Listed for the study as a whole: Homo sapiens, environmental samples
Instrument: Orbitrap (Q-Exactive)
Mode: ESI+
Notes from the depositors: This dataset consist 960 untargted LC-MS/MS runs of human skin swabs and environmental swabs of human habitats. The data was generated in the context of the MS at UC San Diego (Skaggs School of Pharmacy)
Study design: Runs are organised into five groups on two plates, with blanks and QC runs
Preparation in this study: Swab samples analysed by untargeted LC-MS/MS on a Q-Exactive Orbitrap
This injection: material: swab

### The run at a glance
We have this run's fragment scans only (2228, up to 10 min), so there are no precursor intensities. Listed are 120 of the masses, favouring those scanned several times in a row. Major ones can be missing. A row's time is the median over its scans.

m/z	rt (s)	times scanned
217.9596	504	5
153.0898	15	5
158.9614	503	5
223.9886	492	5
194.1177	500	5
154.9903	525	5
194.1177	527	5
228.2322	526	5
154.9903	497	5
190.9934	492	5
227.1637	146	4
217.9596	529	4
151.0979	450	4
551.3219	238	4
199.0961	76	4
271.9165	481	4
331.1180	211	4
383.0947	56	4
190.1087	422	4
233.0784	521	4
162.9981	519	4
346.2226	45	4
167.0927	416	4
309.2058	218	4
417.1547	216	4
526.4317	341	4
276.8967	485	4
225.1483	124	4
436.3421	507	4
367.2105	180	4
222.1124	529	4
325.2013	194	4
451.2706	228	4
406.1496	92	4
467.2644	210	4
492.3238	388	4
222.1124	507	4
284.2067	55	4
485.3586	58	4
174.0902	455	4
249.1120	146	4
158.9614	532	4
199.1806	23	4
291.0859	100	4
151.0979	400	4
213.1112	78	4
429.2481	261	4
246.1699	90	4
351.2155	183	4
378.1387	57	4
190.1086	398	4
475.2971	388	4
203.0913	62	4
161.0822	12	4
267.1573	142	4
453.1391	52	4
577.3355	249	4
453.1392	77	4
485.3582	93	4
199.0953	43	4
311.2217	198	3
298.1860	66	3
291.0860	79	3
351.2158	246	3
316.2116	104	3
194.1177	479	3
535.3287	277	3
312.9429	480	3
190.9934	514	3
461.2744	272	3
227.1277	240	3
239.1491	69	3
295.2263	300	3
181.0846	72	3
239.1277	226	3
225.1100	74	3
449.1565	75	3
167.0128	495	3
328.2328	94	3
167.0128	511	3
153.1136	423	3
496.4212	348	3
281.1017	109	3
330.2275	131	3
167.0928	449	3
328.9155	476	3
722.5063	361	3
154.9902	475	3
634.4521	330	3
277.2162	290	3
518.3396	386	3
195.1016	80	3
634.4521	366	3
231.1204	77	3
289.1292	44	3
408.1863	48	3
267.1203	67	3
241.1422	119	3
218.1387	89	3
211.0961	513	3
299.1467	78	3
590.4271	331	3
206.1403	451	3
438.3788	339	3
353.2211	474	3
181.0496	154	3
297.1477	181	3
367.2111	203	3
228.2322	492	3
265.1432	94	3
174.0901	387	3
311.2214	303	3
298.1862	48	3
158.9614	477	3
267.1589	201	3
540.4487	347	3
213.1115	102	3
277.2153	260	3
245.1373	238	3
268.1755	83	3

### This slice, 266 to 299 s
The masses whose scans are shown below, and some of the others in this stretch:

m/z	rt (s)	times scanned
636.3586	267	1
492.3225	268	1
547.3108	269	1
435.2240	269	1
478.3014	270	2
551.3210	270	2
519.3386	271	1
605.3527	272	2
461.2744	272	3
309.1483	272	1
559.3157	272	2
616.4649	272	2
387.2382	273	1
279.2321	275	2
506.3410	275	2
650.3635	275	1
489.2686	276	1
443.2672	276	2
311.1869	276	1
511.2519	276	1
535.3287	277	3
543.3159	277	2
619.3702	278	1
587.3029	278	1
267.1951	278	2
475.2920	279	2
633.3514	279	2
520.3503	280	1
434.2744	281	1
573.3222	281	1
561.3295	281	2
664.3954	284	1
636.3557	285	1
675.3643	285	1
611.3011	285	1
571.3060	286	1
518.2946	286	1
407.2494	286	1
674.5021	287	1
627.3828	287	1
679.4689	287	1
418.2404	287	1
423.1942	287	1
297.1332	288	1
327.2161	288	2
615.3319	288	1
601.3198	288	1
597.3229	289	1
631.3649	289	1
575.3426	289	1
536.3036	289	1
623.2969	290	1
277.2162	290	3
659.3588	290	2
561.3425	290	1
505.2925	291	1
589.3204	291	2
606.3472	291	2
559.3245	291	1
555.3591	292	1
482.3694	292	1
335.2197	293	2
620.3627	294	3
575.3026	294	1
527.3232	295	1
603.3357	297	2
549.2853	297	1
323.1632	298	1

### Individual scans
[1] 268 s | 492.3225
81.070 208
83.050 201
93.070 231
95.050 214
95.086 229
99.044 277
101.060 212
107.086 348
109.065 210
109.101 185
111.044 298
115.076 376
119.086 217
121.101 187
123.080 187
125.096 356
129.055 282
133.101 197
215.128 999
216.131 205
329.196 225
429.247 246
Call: By mass alone: 133.101 C10H13+, 129.055 C6H9O3+, 119.086 C9H11+, 115.076 C6H11O2+, 111.044 C6H7O2+, 109.101 C8H13+, 109.065 C7H9O+, 107.086 C8H11+, 101.060 C5H9O2+, 99.044 C5H7O2+, 95.086 C7H11+, 95.050 C6H7O+, 93.070 C7H9+, 83.050 C5H7O+, 81.070 C6H9+. Tentative formulas, best first: C30H42N3O3+, score 0.14.

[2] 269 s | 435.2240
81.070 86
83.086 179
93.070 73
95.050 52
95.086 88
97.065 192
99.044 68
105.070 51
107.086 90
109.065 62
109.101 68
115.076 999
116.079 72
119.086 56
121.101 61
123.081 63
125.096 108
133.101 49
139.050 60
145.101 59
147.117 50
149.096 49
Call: By mass alone: 145.101 C11H13+, 139.050 C6H7N2O2+, 119.086 C9H11+, 115.076 C6H11O2+, 109.101 C8H13+, 109.065 C7H9O+, 107.086 C8H11+, 105.070 C8H9+, 99.044 C5H7O2+, 97.065 C6H9O+, 95.086 C7H11+, 95.050 C6H7O+, 93.070 C7H9+, 83.086 C6H11+, 81.070 C6H9+. Tentative formulas, best first: C20H35O10+, score 0.26; C21H31N4O6+, score 0.12.

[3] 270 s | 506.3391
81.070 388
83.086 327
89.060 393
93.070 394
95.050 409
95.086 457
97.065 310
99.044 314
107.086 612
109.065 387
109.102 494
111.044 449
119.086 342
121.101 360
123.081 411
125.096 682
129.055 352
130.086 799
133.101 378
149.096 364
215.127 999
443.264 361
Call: By mass alone: 133.101 C10H13+, 130.086 C6H12NO2+, 129.055 C6H9O3+, 119.086 C9H11+, 111.044 C6H7O2+, 109.102 C8H13+, 109.065 C7H9O+, 107.086 C8H11+, 99.044 C5H7O2+, 97.065 C6H9O+, 95.086 C7H11+, 95.050 C6H7O+, 93.070 C7H9+, 89.060 C4H9O2+, 83.086 C6H11+, 81.070 C6H9+.

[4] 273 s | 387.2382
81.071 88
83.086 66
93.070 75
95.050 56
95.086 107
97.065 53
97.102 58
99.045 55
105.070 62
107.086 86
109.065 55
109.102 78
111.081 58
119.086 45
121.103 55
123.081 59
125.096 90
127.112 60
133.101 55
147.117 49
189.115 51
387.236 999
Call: Tentative formulas, best first: C20H35O7+, score 0.83; C21H31N4O3+, score 0.13. If right, neutral C20H34O7, [M+H]+. Under C20H35O7+: peaks explained: 147.117 C11H15+, 133.101 C10H13+, 127.112 C8H15O+, 119.086 C9H11+, 111.081 C7H11O+, 109.102 C8H13+, 109.065 C7H9O+, 107.086 C8H11+, 105.070 C8H9+, 99.045 C5H7O2+, 97.102 C7H13+, 97.065 C6H9O+, 95.086 C7H11+, 95.050 C6H7O+, 93.070 C7H9+, 83.086 C6H11+, 81.071 C6H9+. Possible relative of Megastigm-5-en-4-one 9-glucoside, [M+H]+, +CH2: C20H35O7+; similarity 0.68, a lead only.

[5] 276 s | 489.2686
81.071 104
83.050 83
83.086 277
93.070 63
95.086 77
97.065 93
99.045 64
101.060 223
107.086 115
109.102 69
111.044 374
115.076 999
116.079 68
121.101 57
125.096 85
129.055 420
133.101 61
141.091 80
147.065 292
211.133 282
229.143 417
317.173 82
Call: Tentative formulas, best first: C24H41O10+, score 0.80. Under C24H41O10+: assigned product ions: 229.143 C12H21O4+, 211.133 C12H19O3+, 147.065 C6H11O4+, 141.091 C8H13O2+, 133.101 C10H13+, 129.055 C6H9O3+, 115.076 C6H11O2+, 111.044 C6H7O2+, 109.102 C8H13+, 107.086 C8H11+, 101.060 C5H9O2+, 99.045 C5H7O2+, 97.065 C6H9O+, 95.086 C7H11+, 93.070 C7H9+, 83.086 C6H11+, 83.050 C5H7O+, 81.071 C6H9+.

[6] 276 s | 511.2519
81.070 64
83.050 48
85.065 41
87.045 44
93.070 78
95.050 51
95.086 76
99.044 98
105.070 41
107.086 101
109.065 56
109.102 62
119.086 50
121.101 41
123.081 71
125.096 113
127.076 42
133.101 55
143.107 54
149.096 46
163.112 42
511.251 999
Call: By mass alone: 163.112 C11H15O+, 143.107 C8H15O2+, 133.101 C10H13+, 127.076 C7H11O2+, 119.086 C9H11+, 109.102 C8H13+, 109.065 C7H9O+, 107.086 C8H11+, 105.070 C8H9+, 99.044 C5H7O2+, 95.086 C7H11+, 95.050 C6H7O+, 93.070 C7H9+, 87.045 C4H7O2+, 85.065 C5H9O+, 83.050 C5H7O+, 81.070 C6H9+. Tentative formulas, best first: C26H39O10+, score 0.31.

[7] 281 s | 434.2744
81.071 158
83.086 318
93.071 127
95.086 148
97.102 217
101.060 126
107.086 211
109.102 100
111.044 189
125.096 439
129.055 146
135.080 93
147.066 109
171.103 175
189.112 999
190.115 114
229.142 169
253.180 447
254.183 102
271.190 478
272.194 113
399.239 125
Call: Tentative composition C21H40NO8+. The call may need more than this one scan.
Peaks: 399.239 C21H35O7+ (loss of H2O + NH3); 271.190 C15H27O4+ (loss of C6H13NO4); 253.180 C15H25O3+ (loss of C6H15NO5); 189.112 C9H17O4+; 129.055 C6H9O3+; 111.044 C6H7O2+; 109.102 C8H13+; 107.086 C8H11+; 101.060 C5H9O2+; 97.102 C7H13+; 95.086 C7H11+; 93.071 C7H9+; 83.086 C6H11+; 81.071 C6H9+

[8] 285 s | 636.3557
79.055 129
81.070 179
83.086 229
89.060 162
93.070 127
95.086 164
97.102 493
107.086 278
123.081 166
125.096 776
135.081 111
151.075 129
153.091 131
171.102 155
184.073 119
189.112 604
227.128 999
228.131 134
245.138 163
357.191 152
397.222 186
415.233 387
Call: Tentative composition C30H54NO13+.
Peaks: 415.233 C21H35O8+; 397.222 C21H33O7+; 357.191 C18H29O7+; 245.138 C12H21O5+; 227.128 C12H19O4+; 189.112 C9H17O4+; 171.102 C9H15O3+; 153.091 C9H13O2+; 151.075 C9H11O2+; 107.086 C8H11+; 97.102 C7H13+; 95.086 C7H11+; 93.070 C7H9+; 89.060 C4H9O2+; 83.086 C6H11+; 81.070 C6H9+; 79.055 C6H7+

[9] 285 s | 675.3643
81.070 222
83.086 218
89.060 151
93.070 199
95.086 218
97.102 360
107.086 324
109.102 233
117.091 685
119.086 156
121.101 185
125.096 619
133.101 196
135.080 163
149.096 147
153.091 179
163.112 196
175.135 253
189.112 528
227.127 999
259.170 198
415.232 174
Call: By mass alone: 133.101 C10H13+, 119.086 C9H11+, 117.091 C6H13O2+, 109.102 C8H13+, 107.086 C8H11+, 97.102 C7H13+, 95.086 C7H11+, 93.070 C7H9+, 89.060 C4H9O2+, 83.086 C6H11+, 81.070 C6H9+. Tentative formulas, best first: C39H51N2O8+, score 0.11.

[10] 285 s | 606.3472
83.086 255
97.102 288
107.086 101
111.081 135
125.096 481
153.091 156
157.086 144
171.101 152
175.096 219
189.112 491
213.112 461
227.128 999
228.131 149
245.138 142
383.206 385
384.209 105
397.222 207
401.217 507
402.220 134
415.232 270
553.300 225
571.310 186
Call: Tentative composition C29H52NO12+.
Peaks: 571.310 C29H47O11+ (loss of H2O + NH3); 553.300 C29H45O10+ (loss of 2 H2O + NH3); 415.232 C21H35O8+ (loss of C8H17NO4); 401.217 C20H33O8+; 397.222 C21H33O7+; 383.206 C20H31O7+; 245.138 C12H21O5+; 227.128 C12H19O4+; 213.112 C11H17O4+; 189.112 C9H17O4+; 175.096 C8H15O4+; 171.101 C9H15O3+; 157.086 C8H13O3+; 153.091 C9H13O2+; 111.081 C7H11O+; 107.086 C8H11+; 97.102 C7H13+; 83.086 C6H11+

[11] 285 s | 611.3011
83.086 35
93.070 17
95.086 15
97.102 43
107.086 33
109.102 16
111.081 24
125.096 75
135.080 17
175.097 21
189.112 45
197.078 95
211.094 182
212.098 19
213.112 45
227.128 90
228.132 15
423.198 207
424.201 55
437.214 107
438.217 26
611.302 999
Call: Tentative composition C29H48NaO12+.
Peaks: 611.302 precursor; 437.214 C21H34NaO8+ (loss of C8H14O4); 423.198 C20H32NaO8+ (loss of C9H16O4); 227.128 C12H19O4+; 213.112 C11H17O4+; 211.094 C9H16NaO4+; 197.078 C8H14NaO4+; 189.112 C9H17O4+; 175.097 C8H15O4+; 111.081 C7H11O+; 109.102 C8H13+; 107.086 C8H11+; 97.102 C7H13+; 95.086 C7H11+; 93.070 C7H9+; 83.086 C6H11+

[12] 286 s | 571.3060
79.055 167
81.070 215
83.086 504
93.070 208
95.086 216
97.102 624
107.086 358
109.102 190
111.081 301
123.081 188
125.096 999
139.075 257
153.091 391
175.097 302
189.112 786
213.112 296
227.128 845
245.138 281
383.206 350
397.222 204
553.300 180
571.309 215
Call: By mass alone: 111.081 C7H11O+, 109.102 C8H13+, 107.086 C8H11+, 97.102 C7H13+, 95.086 C7H11+, 93.070 C7H9+, 83.086 C6H11+, 81.070 C6H9+, 79.055 C6H7+. Tentative formulas, best first: C27H48NaO11+, score 0.09.

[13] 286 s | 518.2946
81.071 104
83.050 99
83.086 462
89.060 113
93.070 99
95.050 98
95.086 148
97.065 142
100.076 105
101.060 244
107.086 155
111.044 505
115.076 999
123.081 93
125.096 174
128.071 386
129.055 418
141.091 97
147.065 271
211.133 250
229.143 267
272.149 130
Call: Tentative formulas, best first: C25H44NO10+, score 0.65; C29H44NO5S+, score 0.12. Under C25H44NO10+: assigned ions: 272.149 C13H22NO5+, 229.143 C12H21O4+, 211.133 C12H19O3+, 147.065 C6H11O4+, 141.091 C8H13O2+, 129.055 C6H9O3+, 115.076 C6H11O2+, 111.044 C6H7O2+, 107.086 C8H11+, 101.060 C5H9O2+, 97.065 C6H9O+, 95.086 C7H11+, 95.050 C6H7O+, 93.070 C7H9+, 89.060 C4H9O2+, 83.086 C6H11+, 83.050 C5H7O+, 81.071 C6H9+.

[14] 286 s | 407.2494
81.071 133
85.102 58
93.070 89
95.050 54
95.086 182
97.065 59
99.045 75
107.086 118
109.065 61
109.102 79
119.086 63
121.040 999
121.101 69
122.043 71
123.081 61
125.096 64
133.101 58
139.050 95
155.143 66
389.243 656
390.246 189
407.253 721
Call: By mass alone: 139.050 C6H7N2O2+, 133.101 C10H13+, 119.086 C9H11+, 109.102 C8H13+, 109.065 C7H9O+, 107.086 C8H11+, 99.045 C5H7O2+, 97.065 C6H9O+, 95.086 C7H11+, 95.050 C6H7O+, 93.070 C7H9+, 85.102 C6H13+, 81.071 C6H9+.

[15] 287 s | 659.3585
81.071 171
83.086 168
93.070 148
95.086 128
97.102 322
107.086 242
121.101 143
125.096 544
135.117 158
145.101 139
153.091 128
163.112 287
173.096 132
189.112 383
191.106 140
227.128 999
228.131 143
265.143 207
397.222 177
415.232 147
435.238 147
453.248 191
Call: By mass alone: 145.101 C11H13+, 135.117 C10H15+, 107.086 C8H11+, 97.102 C7H13+, 95.086 C7H11+, 93.070 C7H9+, 83.086 C6H11+, 81.071 C6H9+. Tentative formulas, best first: C40H51O8+, score 0.41.

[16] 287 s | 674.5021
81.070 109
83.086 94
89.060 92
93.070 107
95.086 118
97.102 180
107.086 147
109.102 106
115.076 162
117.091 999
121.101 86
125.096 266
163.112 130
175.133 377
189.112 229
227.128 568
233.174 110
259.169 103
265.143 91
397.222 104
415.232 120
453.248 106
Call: [M+NH4]+ of C33H68O12; best candidate, uncertain: PPG (11), CC(O)COC(C)COC(C)COC(C)COC(C)COC(C)COC(C)COC(C)COC(C)COC(C)COC(C)CO. Class: Organooxygen compounds. A better scan would help confirm this.
Possible structures for C33H68O12 [M+NH4]+ (probability): PPG (11), CC(O)COC(C)COC(C)COC(C)COC(C)COC(C)COC(C)COC(C)COC(C)COC(C)COC(C)CO (62%); not listed (38%)
Peaks: 265.143 C15H21O4+; 259.169 C17H23O2+; 233.174 C12H25O4+; 227.128 C12H19O4+; 189.112 C9H17O4+; 175.133 C9H19O3+; 163.112 C11H15O+; 117.091 C6H13O2+; 115.076 C6H11O2+; 109.102 C8H13+; 107.086 C8H11+; 97.102 C7H13+; 95.086 C7H11+; 93.070 C7H9+; 89.060 C4H9O2+; 83.086 C6H11+; 81.070 C6H9+

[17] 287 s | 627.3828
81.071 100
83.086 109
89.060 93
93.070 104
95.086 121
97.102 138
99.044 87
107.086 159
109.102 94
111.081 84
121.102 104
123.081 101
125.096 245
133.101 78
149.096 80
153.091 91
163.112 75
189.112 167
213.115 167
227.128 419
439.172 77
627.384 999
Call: Tentative composition C35H56NaO8+. A better scan would help confirm this.
Peaks: 627.384 precursor; 227.128 C12H19O4+; 189.112 C9H17O4+; 163.112 C11H15O+; 153.091 C9H13O2+; 133.101 C10H13+; 111.081 C7H11O+; 109.102 C8H13+; 107.086 C8H11+; 99.044 C5H7O2+; 97.102 C7H13+; 95.086 C7H11+; 93.070 C7H9+; 83.086 C6H11+; 81.071 C6H9+

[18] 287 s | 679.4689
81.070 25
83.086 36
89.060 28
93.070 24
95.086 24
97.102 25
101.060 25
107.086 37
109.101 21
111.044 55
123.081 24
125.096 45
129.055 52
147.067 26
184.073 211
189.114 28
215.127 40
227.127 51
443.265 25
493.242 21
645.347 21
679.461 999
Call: By mass alone: 129.055 C6H9O3+, 111.044 C6H7O2+, 109.101 C8H13+, 107.086 C8H11+, 101.060 C5H9O2+, 97.102 C7H13+, 95.086 C7H11+, 93.070 C7H9+, 89.060 C4H9O2+, 83.086 C6H11+, 81.070 C6H9+.

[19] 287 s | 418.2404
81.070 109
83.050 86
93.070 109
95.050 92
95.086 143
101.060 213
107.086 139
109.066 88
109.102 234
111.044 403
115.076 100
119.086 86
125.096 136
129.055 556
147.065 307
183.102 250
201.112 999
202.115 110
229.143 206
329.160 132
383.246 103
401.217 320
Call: By mass alone: 129.055 C6H9O3+, 119.086 C9H11+, 115.076 C6H11O2+, 111.044 C6H7O2+, 109.102 C8H13+, 107.086 C8H11+, 101.060 C5H9O2+, 95.086 C7H11+, 95.050 C6H7O+, 93.070 C7H9+, 83.050 C5H7O+, 81.070 C6H9+. Tentative formulas, best first: C18H37NNaO8+, score 0.26.

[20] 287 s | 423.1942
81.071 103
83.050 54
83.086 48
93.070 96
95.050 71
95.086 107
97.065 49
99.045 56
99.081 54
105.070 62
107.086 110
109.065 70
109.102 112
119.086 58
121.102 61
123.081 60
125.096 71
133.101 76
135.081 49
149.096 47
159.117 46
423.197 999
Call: By mass alone: 159.117 C12H15+, 133.101 C10H13+, 119.086 C9H11+, 109.102 C8H13+, 109.065 C7H9O+, 107.086 C8H11+, 105.070 C8H9+, 99.081 C6H11O+, 99.045 C5H7O2+, 97.065 C6H9O+, 95.086 C7H11+, 95.050 C6H7O+, 93.070 C7H9+, 83.086 C6H11+, 83.050 C5H7O+, 81.071 C6H9+. Tentative formulas, best first: C29H27O3+, score 0.31.

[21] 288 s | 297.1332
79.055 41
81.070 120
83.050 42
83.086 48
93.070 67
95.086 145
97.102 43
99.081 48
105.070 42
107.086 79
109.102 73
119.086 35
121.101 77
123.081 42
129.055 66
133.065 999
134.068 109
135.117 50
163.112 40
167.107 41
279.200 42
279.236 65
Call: Ion C15H21O6+, likely [M+H]+ of C15H20O6; structure open.
Peaks: 167.107 C10H15O2+ (loss of C5H6O4); 163.112 C11H15O+ (loss of C4H6O5); 135.117 C10H15+ (loss of C5H6O6); 133.065 C9H9O+ (loss of C6H12O5); 129.055 C6H9O3+ (loss of C9H12O3); 109.102 C8H13+ (loss of C7H8O6); 107.086 C8H11+ (loss of C7H10O6); 105.070 C8H9+ (loss of C7H12O6); 99.081 C6H11O+ (loss of C9H10O5); 97.102 C7H13+; 95.086 C7H11+; 93.070 C7H9+; 83.086 C6H11+; 83.050 C5H7O+; 81.070 C6H9+; 79.055 C6H7+

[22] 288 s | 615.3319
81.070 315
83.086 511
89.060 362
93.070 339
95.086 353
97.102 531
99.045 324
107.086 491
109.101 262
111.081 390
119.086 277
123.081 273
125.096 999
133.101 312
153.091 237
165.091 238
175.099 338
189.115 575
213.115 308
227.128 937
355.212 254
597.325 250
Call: By mass alone: 133.101 C10H13+, 119.086 C9H11+, 111.081 C7H11O+, 109.101 C8H13+, 107.086 C8H11+, 99.045 C5H7O2+, 97.102 C7H13+, 95.086 C7H11+, 93.070 C7H9+, 89.060 C4H9O2+, 83.086 C6H11+, 81.070 C6H9+. Tentative formulas, best first: C26H51N2O14+, score 0.15.

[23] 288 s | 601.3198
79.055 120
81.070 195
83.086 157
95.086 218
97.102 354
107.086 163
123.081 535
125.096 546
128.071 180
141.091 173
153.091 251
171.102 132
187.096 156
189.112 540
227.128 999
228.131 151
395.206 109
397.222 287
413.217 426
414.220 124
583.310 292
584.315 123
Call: Ion C30H49O12+, likely [M+H]+ of C30H48O12; structure open. A better scan would help confirm this.
Peaks: 583.310 C30H47O11+ (loss of H2O); 413.217 C21H33O8+ (loss of C9H16O4); 397.222 C21H33O7+; 395.206 C21H31O7+; 227.128 C12H19O4+; 189.112 C9H17O4+; 187.096 C9H15O4+; 171.102 C9H15O3+; 153.091 C9H13O2+; 141.091 C8H13O2+; 107.086 C8H11+; 97.102 C7H13+; 95.086 C7H11+; 83.086 C6H11+; 81.070 C6H9+; 79.055 C6H7+

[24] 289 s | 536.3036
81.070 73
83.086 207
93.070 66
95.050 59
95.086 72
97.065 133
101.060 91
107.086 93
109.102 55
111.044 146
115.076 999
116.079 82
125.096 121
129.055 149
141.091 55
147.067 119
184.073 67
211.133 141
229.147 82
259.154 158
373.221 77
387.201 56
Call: Tentative formulas, best first: C29H46NO6S+, score 0.58; C25H46NO11+, score 0.10. Under C29H46NO6S+: fragment formulas: 387.201 C23H31O3S+, 373.221 C23H33O2S+, 259.154 C13H23O5+, 211.133 C12H19O3+, 141.091 C8H13O2+, 129.055 C6H9O3+, 115.076 C6H11O2+, 111.044 C6H7O2+, 109.102 C8H13+, 107.086 C8H11+, 101.060 C5H9O2+, 97.065 C6H9O+, 95.086 C7H11+, 95.050 C6H7O+, 93.070 C7H9+, 83.086 C6H11+, 81.070 C6H9+.

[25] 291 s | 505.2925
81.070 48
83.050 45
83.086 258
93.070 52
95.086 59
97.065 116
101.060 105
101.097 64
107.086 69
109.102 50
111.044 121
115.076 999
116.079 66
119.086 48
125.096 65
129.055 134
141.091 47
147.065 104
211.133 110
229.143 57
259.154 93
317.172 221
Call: By mass alone: 129.055 C6H9O3+, 115.076 C6H11O2+, 111.044 C6H7O2+, 109.102 C8H13+, 107.086 C8H11+, 101.097 C6H13O+, 101.060 C5H9O2+, 97.065 C6H9O+, 95.086 C7H11+, 93.070 C7H9+, 83.086 C6H11+. Tentative formulas, best first: C25H46O8P+, score 0.32.

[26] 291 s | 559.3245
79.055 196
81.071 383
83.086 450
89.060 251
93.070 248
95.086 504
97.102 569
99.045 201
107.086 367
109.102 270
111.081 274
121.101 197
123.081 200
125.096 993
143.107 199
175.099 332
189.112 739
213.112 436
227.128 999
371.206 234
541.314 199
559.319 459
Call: Mass differences fit H2O to 541.314. By mass alone: 143.107 C8H15O2+, 111.081 C7H11O+, 109.102 C8H13+, 107.086 C8H11+, 99.045 C5H7O2+, 97.102 C7H13+, 95.086 C7H11+, 93.070 C7H9+, 89.060 C4H9O2+, 83.086 C6H11+, 81.071 C6H9+, 79.055 C6H7+. Tentative formulas, best first: C30H48NaO8+, score 0.15; C27H47N2O10+, score 0.14.

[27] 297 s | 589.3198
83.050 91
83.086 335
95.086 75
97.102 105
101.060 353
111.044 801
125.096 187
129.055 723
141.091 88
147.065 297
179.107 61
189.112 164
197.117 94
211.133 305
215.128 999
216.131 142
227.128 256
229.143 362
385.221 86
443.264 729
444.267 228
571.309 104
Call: Tentative composition C29H49O12+.
Peaks: 443.264 C23H39O8+ (loss of C6H10O4); 385.221 C20H33O7+; 229.143 C12H21O4+; 227.128 C12H19O4+; 215.128 C11H19O4+; 211.133 C12H19O3+; 197.117 C11H17O3+; 189.112 C9H17O4+; 179.107 C11H15O2+; 147.065 C6H11O4+; 141.091 C8H13O2+; 129.055 C6H9O3+; 111.044 C6H7O2+; 101.060 C5H9O2+; 97.102 C7H13+; 95.086 C7H11+; 83.086 C6H11+; 83.050 C5H7O+

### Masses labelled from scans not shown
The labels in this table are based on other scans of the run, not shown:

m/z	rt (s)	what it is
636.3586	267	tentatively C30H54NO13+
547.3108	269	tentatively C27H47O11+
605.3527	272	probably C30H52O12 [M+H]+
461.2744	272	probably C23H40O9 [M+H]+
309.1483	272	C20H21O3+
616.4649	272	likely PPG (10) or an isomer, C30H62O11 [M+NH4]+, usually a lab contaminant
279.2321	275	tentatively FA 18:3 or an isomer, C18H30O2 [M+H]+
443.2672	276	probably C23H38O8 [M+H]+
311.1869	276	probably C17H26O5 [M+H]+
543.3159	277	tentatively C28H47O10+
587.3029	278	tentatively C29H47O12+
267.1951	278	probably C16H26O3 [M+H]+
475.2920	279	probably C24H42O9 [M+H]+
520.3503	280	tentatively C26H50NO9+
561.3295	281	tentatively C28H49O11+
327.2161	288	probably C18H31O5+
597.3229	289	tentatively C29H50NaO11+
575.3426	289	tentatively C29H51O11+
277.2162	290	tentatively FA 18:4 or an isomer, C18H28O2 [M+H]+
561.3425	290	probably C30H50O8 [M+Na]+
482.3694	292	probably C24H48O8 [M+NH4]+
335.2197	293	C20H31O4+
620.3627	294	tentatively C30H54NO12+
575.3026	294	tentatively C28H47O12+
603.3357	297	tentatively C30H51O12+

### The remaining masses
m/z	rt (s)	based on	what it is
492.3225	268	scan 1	unknown
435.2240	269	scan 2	unknown
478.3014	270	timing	probably [M+NH4]+ of the molecule that gives 461.2744 (C23H40O9)
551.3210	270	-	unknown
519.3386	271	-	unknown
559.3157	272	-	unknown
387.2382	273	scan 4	unknown
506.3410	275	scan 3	unknown
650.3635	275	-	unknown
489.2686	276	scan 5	unknown
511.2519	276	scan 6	unknown
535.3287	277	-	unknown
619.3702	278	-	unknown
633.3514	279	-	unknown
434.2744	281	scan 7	tentatively C21H40NO8+
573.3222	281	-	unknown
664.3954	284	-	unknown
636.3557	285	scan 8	tentatively C30H54NO13+
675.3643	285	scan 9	unknown
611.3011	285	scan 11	tentatively C29H48NaO12+
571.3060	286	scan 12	unknown
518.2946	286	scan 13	unknown
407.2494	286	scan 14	unknown
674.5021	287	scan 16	tentatively PPG (11), C33H68O12 [M+NH4]+, usually a lab contaminant
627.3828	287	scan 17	tentatively C35H56NaO8+
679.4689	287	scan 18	unknown
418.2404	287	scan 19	unknown
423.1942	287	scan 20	unknown
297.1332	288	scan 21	probably C15H20O6 [M+H]+
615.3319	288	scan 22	unknown
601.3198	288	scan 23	probably C30H48O12 [M+H]+
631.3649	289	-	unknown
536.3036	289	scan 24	unknown
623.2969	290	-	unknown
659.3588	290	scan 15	unknown
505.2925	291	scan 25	unknown
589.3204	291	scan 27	tentatively C29H49O12+
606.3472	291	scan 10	tentatively C29H52NO12+
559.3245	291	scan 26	unknown
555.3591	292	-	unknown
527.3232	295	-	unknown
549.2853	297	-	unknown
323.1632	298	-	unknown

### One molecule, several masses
- At 272 s, 2 masses probably come from one molecule, C23H40O9: 461.2744 [M+H]+ and 478.3014 [M+NH4]+.